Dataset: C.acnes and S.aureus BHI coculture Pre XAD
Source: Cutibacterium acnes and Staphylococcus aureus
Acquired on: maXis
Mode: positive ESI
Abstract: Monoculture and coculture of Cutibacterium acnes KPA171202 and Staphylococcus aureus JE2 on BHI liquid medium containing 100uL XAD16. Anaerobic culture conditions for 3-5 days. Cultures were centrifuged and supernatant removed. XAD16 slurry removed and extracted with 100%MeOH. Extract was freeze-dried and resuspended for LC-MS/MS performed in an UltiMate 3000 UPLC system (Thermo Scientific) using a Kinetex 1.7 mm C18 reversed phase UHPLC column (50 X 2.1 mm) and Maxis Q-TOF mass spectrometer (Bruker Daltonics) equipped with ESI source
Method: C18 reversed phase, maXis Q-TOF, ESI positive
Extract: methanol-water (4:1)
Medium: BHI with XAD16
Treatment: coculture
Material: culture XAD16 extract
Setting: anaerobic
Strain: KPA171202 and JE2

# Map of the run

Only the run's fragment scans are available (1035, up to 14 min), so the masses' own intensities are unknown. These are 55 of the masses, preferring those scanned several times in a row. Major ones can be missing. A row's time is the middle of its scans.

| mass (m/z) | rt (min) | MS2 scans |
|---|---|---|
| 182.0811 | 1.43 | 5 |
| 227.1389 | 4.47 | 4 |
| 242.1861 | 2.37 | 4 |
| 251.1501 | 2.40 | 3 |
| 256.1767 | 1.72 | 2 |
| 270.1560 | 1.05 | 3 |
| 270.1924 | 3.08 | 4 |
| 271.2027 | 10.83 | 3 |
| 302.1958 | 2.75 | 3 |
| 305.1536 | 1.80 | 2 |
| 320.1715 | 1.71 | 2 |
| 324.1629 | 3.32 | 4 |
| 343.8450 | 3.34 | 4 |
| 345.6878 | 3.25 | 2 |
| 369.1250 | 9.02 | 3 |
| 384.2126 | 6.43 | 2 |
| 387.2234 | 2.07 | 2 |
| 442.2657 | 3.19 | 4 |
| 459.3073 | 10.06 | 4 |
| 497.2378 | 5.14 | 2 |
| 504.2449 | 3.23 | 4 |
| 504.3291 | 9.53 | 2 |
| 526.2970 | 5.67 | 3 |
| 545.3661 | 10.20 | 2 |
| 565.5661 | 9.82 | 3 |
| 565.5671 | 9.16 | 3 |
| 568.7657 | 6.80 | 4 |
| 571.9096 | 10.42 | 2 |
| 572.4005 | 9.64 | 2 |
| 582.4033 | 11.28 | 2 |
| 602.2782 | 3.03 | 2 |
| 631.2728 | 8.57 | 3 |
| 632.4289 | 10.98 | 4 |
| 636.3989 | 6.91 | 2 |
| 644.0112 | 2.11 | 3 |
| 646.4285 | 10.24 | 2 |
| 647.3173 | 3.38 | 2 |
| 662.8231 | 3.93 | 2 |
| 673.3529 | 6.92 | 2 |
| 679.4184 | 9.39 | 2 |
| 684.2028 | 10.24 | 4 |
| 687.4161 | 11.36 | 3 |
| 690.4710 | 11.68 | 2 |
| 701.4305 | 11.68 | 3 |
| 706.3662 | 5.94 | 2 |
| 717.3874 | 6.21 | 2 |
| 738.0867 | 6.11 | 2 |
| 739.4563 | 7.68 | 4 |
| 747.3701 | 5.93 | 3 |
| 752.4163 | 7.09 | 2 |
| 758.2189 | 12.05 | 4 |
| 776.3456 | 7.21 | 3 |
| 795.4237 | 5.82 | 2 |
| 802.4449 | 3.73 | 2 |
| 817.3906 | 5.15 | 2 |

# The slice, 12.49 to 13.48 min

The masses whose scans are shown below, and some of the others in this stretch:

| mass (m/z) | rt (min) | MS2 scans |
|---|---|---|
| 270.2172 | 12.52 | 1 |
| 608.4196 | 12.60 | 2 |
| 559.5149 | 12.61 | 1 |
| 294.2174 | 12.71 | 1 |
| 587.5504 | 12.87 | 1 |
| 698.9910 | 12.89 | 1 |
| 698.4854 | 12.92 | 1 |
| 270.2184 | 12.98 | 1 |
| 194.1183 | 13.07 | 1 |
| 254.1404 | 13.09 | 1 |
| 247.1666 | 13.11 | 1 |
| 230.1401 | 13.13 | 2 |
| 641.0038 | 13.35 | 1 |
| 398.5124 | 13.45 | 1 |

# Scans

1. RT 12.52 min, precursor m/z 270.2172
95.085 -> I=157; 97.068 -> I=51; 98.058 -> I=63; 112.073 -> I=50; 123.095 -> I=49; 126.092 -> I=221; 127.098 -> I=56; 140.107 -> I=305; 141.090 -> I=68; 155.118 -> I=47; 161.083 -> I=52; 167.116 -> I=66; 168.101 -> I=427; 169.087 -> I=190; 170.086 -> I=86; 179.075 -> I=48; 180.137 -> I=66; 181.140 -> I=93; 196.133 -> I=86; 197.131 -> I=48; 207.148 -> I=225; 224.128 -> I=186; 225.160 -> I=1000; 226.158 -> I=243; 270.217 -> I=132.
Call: Ion formula probably C14H28N3O2+. A better scan would help confirm this.
Peak assignments: 270.217 = C14H28N3O2+ precursor; 225.160 = C12H21N2O2+; 207.148 = C12H19N2O+; 196.133 = C11H18NO2+; 180.137 = C11H18NO+; 155.118 = C8H15N2O+; 140.107 = C8H14NO+; 95.085 = C7H11+

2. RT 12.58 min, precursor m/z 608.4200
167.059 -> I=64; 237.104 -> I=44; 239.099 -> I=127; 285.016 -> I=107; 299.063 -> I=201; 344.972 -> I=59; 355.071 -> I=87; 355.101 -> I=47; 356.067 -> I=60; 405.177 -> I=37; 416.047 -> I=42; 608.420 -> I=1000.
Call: Reads as siloxane background ion. A better scan would help confirm this.

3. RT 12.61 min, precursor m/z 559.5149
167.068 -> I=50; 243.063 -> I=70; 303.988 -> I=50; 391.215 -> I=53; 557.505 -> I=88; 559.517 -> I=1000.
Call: Ion formula probably C34H68N2NaO2+. Another ion of the same compound would help confirm this.

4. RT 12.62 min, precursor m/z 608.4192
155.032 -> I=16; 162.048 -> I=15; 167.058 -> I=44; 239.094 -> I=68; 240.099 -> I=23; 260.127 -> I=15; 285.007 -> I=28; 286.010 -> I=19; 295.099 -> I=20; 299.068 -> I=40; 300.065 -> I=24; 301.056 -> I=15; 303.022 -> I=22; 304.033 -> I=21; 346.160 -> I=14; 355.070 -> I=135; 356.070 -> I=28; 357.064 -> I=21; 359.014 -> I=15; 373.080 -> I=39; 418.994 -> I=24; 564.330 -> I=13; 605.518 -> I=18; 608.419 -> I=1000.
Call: Reads as siloxane background ion.

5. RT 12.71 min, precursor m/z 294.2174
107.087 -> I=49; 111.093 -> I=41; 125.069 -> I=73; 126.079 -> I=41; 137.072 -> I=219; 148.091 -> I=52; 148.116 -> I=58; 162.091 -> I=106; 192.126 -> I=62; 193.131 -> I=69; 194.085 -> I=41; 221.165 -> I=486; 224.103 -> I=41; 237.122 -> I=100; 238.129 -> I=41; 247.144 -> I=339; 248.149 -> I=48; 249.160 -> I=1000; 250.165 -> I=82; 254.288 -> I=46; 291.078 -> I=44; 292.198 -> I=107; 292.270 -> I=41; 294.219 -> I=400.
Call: Neutral losses: C2H7N to 249.160. Formula candidates: C16H28N3O2+, score 0.12.

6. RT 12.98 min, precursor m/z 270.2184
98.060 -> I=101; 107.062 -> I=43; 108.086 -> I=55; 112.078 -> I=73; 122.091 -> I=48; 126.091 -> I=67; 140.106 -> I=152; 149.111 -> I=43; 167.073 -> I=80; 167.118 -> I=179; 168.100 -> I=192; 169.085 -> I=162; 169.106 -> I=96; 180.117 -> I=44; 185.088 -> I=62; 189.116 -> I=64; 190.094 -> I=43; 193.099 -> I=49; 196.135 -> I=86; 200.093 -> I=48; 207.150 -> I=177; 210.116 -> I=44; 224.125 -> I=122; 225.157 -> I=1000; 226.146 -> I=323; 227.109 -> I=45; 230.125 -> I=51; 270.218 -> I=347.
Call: Ion formula probably C14H28N3O2+. A better scan would help confirm this. Much of the strong signal is not assigned to this ion.

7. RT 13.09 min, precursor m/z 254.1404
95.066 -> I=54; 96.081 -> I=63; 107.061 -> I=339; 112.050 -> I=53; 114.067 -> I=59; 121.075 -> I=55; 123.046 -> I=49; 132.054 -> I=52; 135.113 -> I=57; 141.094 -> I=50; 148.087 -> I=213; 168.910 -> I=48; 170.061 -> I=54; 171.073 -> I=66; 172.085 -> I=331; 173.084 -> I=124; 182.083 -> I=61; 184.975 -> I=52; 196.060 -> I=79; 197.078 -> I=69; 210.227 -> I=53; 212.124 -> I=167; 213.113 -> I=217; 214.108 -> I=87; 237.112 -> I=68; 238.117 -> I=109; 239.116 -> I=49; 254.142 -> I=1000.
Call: By mass alone: 148.087 C8H10N3+, 107.061 C6H7N2+, 96.081 C6H10N+.

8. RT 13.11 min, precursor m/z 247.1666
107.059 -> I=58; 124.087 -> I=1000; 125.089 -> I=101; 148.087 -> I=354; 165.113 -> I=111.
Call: Ion formula probably C12H19N6+.
Peak assignments: 165.113 = C8H13N4+; 148.087 = C8H10N3+; 124.087 = C6H10N3+

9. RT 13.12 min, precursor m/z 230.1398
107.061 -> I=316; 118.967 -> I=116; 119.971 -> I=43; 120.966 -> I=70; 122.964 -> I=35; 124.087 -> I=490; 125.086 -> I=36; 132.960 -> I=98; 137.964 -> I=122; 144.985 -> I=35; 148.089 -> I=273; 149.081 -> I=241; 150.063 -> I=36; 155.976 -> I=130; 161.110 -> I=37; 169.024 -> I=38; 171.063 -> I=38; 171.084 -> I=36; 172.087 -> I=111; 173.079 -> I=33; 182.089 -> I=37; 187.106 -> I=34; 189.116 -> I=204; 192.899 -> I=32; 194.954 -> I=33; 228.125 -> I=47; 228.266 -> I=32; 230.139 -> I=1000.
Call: Composition C12H16N5+; not identified further. Another ion of the same compound would help confirm this.

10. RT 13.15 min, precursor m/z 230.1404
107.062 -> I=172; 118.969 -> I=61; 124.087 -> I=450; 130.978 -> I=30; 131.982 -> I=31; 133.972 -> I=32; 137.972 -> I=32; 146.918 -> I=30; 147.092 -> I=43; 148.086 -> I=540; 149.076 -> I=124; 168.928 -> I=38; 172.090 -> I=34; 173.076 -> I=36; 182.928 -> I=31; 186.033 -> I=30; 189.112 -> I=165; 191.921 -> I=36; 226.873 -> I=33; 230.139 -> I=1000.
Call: Ion formula probably C12H16N5+. Another ion of the same compound would help confirm this.
Peak assignments: 230.139 = C12H16N5+ precursor; 148.086 = C8H10N3+; 147.092 = C9H11N2+; 124.087 = C6H10N3+

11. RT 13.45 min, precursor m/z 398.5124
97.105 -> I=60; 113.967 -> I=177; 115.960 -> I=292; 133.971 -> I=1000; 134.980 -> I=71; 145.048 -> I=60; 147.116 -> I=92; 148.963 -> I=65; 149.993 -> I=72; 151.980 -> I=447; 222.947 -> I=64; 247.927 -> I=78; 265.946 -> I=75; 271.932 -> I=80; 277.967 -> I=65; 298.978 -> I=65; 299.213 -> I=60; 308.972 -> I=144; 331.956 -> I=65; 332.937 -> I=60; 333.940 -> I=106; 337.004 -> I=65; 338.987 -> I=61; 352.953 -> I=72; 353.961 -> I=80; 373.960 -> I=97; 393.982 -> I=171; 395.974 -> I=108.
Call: Reads as inorganic or metal-containing ion.

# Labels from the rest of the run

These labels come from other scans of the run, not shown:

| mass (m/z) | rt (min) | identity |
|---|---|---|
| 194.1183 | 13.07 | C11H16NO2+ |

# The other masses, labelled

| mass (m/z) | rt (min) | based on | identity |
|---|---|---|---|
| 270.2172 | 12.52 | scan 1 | tentatively C14H28N3O2+ |
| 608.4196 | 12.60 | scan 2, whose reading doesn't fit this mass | not assigned |
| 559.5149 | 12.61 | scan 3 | tentatively C34H68N2NaO2+ |
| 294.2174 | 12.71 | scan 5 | not assigned |
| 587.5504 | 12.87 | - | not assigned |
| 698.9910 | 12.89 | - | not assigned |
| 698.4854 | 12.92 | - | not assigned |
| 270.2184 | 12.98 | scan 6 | tentatively C14H28N3O2+ (the spectrum may be mixed) |
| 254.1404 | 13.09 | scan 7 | not assigned |
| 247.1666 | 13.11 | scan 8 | tentatively C12H19N6+ |
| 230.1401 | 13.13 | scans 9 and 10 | probably C12H16N5+ |
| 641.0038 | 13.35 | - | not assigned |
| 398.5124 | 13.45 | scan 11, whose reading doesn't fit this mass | not assigned |